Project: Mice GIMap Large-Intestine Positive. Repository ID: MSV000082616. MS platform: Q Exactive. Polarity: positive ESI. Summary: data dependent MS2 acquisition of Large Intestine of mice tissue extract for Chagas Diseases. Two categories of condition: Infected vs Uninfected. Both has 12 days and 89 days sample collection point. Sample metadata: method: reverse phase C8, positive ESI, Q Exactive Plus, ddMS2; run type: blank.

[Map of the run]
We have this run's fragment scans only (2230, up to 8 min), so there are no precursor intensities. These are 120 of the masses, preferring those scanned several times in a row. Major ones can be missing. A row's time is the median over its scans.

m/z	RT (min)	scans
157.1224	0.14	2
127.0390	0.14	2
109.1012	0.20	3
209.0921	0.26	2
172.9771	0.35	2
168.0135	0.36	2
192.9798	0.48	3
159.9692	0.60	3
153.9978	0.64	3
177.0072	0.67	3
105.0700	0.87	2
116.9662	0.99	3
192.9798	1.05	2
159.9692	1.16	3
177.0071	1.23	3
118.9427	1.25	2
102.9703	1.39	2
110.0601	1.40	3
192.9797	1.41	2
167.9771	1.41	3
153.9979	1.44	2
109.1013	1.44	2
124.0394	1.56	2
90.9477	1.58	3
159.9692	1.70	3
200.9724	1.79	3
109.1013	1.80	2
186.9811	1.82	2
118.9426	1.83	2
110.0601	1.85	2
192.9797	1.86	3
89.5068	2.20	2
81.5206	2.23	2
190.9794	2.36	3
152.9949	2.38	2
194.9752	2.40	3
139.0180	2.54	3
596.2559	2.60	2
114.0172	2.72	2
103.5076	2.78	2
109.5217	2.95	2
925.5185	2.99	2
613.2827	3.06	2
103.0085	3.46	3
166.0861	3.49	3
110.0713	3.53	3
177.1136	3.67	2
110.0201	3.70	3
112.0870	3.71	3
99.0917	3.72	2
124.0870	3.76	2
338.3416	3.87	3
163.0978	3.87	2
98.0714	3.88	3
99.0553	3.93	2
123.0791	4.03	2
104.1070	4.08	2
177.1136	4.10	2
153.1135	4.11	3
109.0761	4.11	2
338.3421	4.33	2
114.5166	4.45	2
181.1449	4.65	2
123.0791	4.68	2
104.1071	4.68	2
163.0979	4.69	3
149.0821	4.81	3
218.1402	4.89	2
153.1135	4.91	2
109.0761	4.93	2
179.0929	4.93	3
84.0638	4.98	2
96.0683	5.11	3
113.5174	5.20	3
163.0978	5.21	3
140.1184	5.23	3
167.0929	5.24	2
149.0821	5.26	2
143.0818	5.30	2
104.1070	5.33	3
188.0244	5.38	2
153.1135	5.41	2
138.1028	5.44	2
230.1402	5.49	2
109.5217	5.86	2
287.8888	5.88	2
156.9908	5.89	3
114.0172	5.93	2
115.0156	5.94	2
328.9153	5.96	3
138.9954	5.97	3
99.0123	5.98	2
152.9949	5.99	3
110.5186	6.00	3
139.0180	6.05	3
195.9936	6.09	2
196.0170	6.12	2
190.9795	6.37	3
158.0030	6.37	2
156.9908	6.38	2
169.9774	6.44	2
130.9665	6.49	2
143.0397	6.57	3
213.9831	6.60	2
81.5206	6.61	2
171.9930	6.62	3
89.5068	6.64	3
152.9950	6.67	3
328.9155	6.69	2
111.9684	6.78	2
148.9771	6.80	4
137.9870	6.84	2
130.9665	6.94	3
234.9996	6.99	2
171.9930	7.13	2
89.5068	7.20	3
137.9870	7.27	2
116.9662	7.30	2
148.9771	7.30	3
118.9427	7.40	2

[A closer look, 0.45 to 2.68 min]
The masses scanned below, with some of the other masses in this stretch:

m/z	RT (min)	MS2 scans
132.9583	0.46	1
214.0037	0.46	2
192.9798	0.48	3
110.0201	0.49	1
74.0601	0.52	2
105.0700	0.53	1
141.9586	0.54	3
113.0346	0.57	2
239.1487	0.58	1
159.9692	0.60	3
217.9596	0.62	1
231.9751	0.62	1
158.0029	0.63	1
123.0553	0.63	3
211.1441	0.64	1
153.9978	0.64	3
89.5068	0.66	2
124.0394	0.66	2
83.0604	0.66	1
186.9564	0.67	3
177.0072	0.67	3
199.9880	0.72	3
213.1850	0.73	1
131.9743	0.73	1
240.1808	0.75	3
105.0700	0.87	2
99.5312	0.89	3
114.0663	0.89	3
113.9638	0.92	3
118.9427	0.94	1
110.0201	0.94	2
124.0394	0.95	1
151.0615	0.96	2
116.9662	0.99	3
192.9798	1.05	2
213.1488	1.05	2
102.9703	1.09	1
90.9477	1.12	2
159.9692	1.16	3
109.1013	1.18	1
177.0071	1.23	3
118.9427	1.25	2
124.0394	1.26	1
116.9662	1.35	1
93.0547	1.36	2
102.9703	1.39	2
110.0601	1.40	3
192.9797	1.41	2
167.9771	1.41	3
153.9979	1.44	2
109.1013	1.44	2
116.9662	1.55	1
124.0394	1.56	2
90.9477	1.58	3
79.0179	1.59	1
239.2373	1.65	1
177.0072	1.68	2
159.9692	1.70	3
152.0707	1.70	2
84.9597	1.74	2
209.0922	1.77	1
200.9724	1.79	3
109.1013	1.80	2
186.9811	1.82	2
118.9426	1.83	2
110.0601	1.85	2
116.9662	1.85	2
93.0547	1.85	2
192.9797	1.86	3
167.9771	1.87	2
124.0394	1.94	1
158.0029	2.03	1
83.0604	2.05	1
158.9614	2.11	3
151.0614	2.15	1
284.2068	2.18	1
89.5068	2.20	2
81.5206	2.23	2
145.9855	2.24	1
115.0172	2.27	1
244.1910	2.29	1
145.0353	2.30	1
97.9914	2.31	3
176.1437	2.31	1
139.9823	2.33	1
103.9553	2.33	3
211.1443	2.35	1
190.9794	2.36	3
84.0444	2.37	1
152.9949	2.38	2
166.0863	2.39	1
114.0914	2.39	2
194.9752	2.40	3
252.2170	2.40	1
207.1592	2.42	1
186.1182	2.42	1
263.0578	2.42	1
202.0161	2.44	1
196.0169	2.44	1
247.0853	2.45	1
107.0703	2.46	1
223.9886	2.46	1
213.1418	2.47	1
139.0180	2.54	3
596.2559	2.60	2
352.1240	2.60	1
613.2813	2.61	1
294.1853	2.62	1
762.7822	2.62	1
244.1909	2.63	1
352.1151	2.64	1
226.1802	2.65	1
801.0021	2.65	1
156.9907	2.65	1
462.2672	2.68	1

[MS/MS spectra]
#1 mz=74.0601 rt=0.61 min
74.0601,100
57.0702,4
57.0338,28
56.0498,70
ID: Tentatively Aminoacetone, CC(=O)CN (C3H7NO, [M+H]+).
Peaks: 56.0498 C3H6N+ loss of H2O; 57.0338 C3H5O+ loss of NH3; 74.0601 precursor
Ranked candidates for C3H7NO [M+H]+: Aminoacetone, CC(=O)CN 52%; none of these 48%

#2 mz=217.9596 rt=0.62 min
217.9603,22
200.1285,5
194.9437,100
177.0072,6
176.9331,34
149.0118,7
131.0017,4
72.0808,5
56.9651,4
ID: Likely salt cluster ion: C4H7NO3NaK2+.

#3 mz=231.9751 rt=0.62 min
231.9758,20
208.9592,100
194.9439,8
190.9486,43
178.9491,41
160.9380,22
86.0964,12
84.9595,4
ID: Reads as inorganic or metal-containing ion.

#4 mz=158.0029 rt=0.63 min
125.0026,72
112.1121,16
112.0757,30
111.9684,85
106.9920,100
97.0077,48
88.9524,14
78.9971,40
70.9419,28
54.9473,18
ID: Reads as inorganic or metal-containing ion. A better scan would help confirm this.

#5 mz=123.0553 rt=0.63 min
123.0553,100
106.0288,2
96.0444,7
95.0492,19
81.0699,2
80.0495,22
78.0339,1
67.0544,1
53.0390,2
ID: Tentatively Nicotinamide, NC(=O)c1cccnc1 or a related isomer (C6H6N2O, [M+H]+).
Peaks: 53.0390 C4H5+ loss of C2H2N2O; 67.0544 C5H7+ loss of CN2O; 78.0339 C5H4N+ loss of CH3NO; 80.0495 C5H6N+ loss of HNCO; 96.0444 C5H6NO+ loss of HCN; 106.0288 C6H4NO+ loss of NH3; 123.0553 precursor
Ranked candidates for C6H6N2O [M+H]+: Nicotinamide, NC(=O)c1cccnc1 41%; none of these 59%

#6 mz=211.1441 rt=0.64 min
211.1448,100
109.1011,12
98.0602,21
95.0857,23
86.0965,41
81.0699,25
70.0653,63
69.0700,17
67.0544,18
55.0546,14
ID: Best ion formula, uncertain: C11H19N2O2+.
Peaks: 55.0546 C4H7+; 67.0544 C5H7+; 69.0700 C5H9+; 70.0653 C4H8N+; 81.0699 C6H9+; 86.0965 C5H12N+; 95.0857 C7H11+; 98.0602 C5H8NO+; 109.1011 C8H13+; 211.1448 precursor

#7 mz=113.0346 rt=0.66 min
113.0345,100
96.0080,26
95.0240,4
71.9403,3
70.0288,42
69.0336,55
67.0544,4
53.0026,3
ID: Composition C4H5N2O2+; not identified further.
Peaks: 53.0026 C3HO+ loss of CH4N2O; 70.0288 C3H4NO+ loss of HNCO; 95.0240 C4H3N2O+ loss of H2O; 96.0080 C4H2NO2+ loss of NH3; 113.0345 precursor

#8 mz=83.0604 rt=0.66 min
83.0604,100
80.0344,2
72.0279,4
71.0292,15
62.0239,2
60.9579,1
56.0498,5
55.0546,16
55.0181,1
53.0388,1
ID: Likely formula C4H6N2 ([M+H]+, ion C4H7N2+).

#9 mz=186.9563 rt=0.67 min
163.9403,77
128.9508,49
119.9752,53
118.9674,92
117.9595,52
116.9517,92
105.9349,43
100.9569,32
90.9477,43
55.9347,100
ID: Reads as inorganic or metal-containing ion.

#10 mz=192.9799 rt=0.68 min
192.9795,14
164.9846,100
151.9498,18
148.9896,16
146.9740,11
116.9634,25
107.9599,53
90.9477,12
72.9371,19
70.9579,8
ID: Likely iron adduct ion: FeC4H9O5+.

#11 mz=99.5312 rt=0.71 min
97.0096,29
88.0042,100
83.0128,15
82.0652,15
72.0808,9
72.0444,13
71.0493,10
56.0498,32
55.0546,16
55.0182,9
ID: Not annotated.

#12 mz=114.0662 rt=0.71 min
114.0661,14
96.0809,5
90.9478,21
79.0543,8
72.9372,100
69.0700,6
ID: Best ion formula, uncertain: C4H8N3O+. Much of the strong signal is not assigned to this ion.

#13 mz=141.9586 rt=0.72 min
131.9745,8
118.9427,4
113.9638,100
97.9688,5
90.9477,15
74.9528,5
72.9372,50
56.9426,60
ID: Reads as inorganic or metal-containing ion.

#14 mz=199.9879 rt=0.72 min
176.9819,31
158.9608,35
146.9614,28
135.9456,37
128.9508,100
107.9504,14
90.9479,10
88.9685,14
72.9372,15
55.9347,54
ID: Reads as inorganic or metal-containing ion.

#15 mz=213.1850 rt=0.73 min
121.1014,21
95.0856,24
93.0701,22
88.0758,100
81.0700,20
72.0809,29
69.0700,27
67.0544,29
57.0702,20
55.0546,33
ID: Low-mass fragments fit 95.0856 C7H11+, 81.0700 C6H9+, 69.0700 C5H9+, 67.0544 C5H7+, 57.0702 C4H9+, 55.0546 C4H7+.

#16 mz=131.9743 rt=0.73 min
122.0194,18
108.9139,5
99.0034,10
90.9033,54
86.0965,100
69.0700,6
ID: No confident match or formula.

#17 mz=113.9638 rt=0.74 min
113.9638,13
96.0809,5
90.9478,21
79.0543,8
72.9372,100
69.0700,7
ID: Likely iron adduct ion: FeC2H4NO+.

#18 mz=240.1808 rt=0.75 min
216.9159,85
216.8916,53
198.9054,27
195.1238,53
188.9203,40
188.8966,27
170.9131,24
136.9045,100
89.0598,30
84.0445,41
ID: Best ion formula, uncertain: C10H26NO5+. This spectrum alone may not be enough to confirm it. Much of the strong signal is not assigned to this ion.

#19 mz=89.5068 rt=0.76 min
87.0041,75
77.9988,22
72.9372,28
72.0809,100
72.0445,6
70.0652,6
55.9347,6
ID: No confident match or formula.

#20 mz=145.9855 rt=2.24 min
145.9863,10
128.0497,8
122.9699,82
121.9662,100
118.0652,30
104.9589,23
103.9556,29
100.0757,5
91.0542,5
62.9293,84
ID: Reads as inorganic or metal-containing ion.

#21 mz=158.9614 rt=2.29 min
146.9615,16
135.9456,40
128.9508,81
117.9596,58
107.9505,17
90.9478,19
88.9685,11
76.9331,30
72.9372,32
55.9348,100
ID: Reads as salt cluster ion.

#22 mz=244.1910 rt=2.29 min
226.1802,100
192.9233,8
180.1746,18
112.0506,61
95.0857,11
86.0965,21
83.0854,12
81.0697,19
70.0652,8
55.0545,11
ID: Likely formula C13H25NO3 ([M+H]+, ion C13H26NO3+).
Peaks: 55.0545 C4H7+; 70.0652 C4H8N+; 81.0697 C6H9+; 83.0854 C6H11+; 86.0965 C5H12N+; 95.0857 C7H11+; 180.1746 C12H22N+ loss of CH2O2 + H2O; 226.1802 C13H24NO2+ loss of H2O

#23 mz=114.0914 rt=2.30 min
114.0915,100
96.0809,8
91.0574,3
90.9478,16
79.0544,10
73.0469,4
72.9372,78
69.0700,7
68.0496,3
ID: Best ion formula, uncertain: C6H12NO+. Possibly formed in the source.

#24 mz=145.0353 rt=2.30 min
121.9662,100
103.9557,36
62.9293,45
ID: Reads as inorganic or metal-containing ion.

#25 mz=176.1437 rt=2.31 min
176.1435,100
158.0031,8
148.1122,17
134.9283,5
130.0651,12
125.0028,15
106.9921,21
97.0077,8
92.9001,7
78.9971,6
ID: Best ion formula, uncertain: C12H18N+. This spectrum alone may not be enough to confirm it.

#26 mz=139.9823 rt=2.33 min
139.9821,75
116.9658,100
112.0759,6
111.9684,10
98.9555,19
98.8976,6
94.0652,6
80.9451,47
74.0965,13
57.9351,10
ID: Reads as inorganic or metal-containing ion.

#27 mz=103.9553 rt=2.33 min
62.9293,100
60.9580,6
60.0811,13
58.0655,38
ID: No confident match or formula.

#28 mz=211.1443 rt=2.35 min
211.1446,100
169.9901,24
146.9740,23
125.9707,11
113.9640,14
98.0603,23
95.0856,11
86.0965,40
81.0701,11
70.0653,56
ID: [M+H]+ of C11H18N2O2; probably Cyclo(proline-leucine), CC(C)CC1NC(=O)C2CCCN2C1=O or a near isomer.
Peaks: 70.0653 C4H8N+; 81.0701 C6H9+; 86.0965 C5H12N+; 95.0856 C7H11+; 98.0603 C5H8NO+; 211.1446 precursor
Ranked candidates for C11H18N2O2 [M+H]+: Cyclo(proline-leucine), CC(C)CC1NC(=O)C2CCCN2C1=O 34%; none of these 66%

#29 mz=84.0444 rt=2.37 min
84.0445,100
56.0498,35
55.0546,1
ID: Likely formula C4H5NO ([M+H]+, ion C4H6NO+).
Peaks: 56.0498 C3H6N+ loss of CO; 84.0445 precursor

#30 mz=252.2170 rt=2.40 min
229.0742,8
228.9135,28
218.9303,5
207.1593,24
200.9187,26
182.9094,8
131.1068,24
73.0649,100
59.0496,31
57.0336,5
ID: Likely formula C12H26O4 ([M+NH4]+, ion C12H30NO4+).
Peaks: 57.0336 C3H5O+; 59.0496 C3H7O+; 73.0649 C4H9O+; 131.1068 C7H15O2+; 207.1593 C10H23O4+ loss of C2H7N
Ranked candidates for C12H26O4 [M+NH4]+: 2-[2-(2-ethoxypropoxy)propoxy]-1-methoxypropane, CCOC(C)COC(C)COC(C)COC 38%; 1-ethoxy-2-[2-(2-methoxypropoxy)propoxy]propane, CCOCC(C)OCC(C)OCC(C)OC 17%; none of these 45%

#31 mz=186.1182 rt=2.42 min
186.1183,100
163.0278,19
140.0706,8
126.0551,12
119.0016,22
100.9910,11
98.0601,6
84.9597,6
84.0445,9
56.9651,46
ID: Unassigned.

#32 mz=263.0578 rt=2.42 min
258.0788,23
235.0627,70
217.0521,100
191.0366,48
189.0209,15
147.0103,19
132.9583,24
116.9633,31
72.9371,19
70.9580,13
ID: Likely iron adduct ion: FeC9H19O5+.

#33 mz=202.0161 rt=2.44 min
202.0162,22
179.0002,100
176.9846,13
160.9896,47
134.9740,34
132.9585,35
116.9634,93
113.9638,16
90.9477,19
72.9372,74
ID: Reads as inorganic or metal-containing ion.

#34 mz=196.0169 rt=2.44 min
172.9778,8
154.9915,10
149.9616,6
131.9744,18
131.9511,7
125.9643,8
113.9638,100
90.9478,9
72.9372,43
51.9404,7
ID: Reads as inorganic or metal-containing ion.

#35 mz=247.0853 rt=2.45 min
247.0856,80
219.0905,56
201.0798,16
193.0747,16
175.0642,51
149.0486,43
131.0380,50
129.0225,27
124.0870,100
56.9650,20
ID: Likely calcium adduct ion: CaC9H19O5+.

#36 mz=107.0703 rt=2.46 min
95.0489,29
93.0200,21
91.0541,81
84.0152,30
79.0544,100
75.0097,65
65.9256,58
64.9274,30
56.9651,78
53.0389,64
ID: Composition C4H11O3+; not identified further. A better scan would help confirm this.

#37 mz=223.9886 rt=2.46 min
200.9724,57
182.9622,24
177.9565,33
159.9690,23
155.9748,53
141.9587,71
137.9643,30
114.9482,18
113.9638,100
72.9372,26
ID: Reads as inorganic or metal-containing ion.

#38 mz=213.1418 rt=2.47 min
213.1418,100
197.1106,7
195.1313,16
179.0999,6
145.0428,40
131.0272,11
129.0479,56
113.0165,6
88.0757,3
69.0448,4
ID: Neutral losses: H2O to 195.1313. Low-mass fragments fit 69.0448 C3H5N2+.

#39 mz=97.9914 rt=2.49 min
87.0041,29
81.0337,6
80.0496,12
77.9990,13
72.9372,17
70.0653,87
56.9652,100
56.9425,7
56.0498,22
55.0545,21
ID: Likely magnesium adduct ion: MgC2H4NS+. A better scan would help confirm this.

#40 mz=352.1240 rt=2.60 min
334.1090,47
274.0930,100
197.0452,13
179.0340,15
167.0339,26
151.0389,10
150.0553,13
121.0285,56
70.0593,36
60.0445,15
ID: Low-mass fragments fit 60.0445 C2H6NO+.

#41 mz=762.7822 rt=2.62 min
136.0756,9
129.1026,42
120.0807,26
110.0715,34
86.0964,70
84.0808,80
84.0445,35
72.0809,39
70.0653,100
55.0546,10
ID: Low-mass fragments fit 136.0756 C8H10NO+, 129.1026 C6H13N2O+, 120.0807 C8H10N+, 110.0715 C5H8N3+, 86.0964 C5H12N+, 84.0808 C5H10N+, 84.0445 C4H6NO+, 72.0809 C4H10N+, 70.0653 C4H8N+, 55.0546 C4H7+. Often a marker: 120.0807 (phenylalanine immonium), 110.0715 (histidine immonium), 84.0808 (lysine or pipecolate immonium); isomers are possible.

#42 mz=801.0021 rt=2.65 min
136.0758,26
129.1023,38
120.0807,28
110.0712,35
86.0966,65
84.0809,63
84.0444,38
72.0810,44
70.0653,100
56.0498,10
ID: Low-mass fragments fit 136.0758 C8H10NO+, 129.1023 C6H13N2O+, 120.0807 C8H10N+, 110.0712 C5H8N3+, 86.0966 C5H12N+, 84.0809 C5H10N+, 84.0444 C4H6NO+, 72.0810 C4H10N+, 70.0653 C4H8N+, 56.0498 C3H6N+. Often a marker: 136.0758 (tyrosine immonium), 120.0807 (phenylalanine immonium), 110.0712 (histidine immonium); isomers are possible.

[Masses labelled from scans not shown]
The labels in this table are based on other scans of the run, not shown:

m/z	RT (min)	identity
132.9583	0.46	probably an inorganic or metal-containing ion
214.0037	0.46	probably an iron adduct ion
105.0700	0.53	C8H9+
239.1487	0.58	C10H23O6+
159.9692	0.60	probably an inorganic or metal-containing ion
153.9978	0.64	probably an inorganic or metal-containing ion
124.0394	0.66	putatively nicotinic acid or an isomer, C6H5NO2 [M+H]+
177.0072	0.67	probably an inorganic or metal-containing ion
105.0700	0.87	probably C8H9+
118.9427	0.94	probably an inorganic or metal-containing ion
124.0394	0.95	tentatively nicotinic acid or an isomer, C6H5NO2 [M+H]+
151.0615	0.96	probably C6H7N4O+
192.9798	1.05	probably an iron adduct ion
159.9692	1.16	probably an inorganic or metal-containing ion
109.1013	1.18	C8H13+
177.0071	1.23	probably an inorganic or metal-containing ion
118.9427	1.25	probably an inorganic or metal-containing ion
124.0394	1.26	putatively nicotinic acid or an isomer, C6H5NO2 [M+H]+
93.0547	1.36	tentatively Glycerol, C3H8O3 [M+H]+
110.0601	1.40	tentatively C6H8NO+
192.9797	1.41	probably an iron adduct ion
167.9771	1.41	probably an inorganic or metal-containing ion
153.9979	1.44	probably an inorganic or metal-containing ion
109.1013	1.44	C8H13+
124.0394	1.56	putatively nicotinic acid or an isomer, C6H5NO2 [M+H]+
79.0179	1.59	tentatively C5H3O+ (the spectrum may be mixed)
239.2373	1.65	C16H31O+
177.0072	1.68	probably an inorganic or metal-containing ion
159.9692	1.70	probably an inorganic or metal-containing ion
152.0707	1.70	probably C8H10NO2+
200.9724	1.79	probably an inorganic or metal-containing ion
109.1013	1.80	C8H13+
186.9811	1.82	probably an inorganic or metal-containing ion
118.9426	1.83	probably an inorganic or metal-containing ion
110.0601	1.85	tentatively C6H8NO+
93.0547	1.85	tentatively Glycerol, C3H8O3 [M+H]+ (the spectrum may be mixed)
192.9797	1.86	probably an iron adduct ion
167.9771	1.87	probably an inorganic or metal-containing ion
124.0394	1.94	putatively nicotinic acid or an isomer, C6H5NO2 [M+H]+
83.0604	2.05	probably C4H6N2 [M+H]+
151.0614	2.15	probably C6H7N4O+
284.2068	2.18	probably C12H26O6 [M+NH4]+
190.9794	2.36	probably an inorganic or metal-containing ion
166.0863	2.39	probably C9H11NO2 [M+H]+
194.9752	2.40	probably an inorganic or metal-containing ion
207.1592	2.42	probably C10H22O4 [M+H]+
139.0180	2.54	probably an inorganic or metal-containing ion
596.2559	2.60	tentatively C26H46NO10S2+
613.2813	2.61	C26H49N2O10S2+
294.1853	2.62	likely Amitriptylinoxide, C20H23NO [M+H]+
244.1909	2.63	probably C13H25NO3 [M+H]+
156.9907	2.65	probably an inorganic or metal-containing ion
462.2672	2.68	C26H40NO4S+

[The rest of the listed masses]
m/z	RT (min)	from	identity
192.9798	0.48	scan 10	probably an iron adduct ion
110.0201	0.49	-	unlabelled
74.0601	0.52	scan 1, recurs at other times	tentatively Aminoacetone, C3H7NO [M+H]+ (perhaps background, or a peak's tail)
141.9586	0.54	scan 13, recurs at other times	probably an inorganic or metal-containing ion (perhaps background, or a peak's tail)
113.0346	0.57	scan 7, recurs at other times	C4H5N2O2+ (perhaps background, or a peak's tail)
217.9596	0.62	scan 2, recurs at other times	probably a salt cluster ion (perhaps background, or a peak's tail)
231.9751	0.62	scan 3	probably an inorganic or metal-containing ion
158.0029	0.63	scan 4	probably an inorganic or metal-containing ion
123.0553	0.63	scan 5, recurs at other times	tentatively Nicotinamide or an isomer, C6H6N2O [M+H]+ (perhaps background, or a peak's tail)
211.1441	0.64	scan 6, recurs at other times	tentatively C11H19N2O2+ (perhaps background, or a peak's tail)
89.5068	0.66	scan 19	unlabelled
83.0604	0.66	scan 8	probably C4H6N2 [M+H]+
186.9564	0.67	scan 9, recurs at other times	probably an inorganic or metal-containing ion (perhaps background, or a peak's tail)
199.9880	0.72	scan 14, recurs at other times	probably an inorganic or metal-containing ion (perhaps background, or a peak's tail)
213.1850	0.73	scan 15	unlabelled
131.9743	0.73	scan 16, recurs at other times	unlabelled (perhaps background, or a peak's tail)
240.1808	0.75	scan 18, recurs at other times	tentatively C10H26NO5+ (the spectrum may be mixed) (perhaps background, or a peak's tail)
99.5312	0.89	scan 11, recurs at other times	unlabelled (perhaps background, or a peak's tail)
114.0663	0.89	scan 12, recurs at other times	tentatively C4H8N3O+ (the spectrum may be mixed) (perhaps background, or a peak's tail)
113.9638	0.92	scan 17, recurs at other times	probably an iron adduct ion (perhaps background, or a peak's tail)
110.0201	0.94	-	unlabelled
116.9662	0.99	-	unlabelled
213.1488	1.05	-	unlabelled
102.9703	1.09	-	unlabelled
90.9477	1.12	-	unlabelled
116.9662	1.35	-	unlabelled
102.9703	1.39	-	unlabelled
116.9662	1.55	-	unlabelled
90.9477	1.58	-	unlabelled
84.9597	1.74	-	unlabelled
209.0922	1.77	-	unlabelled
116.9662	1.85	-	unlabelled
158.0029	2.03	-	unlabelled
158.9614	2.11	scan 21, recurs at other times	probably a salt cluster ion (perhaps background, or a peak's tail)
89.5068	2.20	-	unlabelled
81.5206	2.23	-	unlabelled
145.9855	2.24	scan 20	probably an inorganic or metal-containing ion
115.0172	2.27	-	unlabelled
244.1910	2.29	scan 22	probably C13H25NO3 [M+H]+
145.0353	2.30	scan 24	probably an inorganic or metal-containing ion
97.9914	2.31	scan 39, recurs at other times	probably a magnesium adduct ion (perhaps background, or a peak's tail)
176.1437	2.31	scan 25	tentatively C12H18N+
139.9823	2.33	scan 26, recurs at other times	probably an inorganic or metal-containing ion (perhaps background, or a peak's tail)
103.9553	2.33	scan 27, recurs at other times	unlabelled (perhaps background, or a peak's tail)
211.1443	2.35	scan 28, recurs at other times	likely Cyclo(proline-leucine) or an isomer, C11H18N2O2 [M+H]+ (perhaps background, or a peak's tail)
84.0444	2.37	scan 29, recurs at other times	probably C4H5NO [M+H]+ (perhaps background, or a peak's tail)
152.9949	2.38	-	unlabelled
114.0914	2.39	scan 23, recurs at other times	tentatively C6H12NO+ (perhaps background, or a peak's tail)
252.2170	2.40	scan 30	probably C12H26O4 [M+NH4]+
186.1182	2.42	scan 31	unlabelled
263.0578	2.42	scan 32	probably an iron adduct ion
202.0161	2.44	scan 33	probably an inorganic or metal-containing ion
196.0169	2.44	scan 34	probably an inorganic or metal-containing ion
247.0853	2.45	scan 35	probably a calcium adduct ion
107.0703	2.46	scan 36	probably C4H11O3+
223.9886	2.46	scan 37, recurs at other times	probably an inorganic or metal-containing ion (perhaps background, or a peak's tail)
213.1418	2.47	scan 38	unlabelled
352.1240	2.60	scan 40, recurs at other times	unlabelled (perhaps background, or a peak's tail)
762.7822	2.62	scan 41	unlabelled
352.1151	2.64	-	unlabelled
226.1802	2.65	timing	probably [M+H-H2O]+ of the molecule that gives 244.1909 (C13H25NO3)
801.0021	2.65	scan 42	unlabelled

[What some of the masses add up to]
- At 2.63 min, 2 masses probably come from one molecule, C13H25NO3: 244.1909 [M+H]+ and 226.1802 [M+H-H2O]+.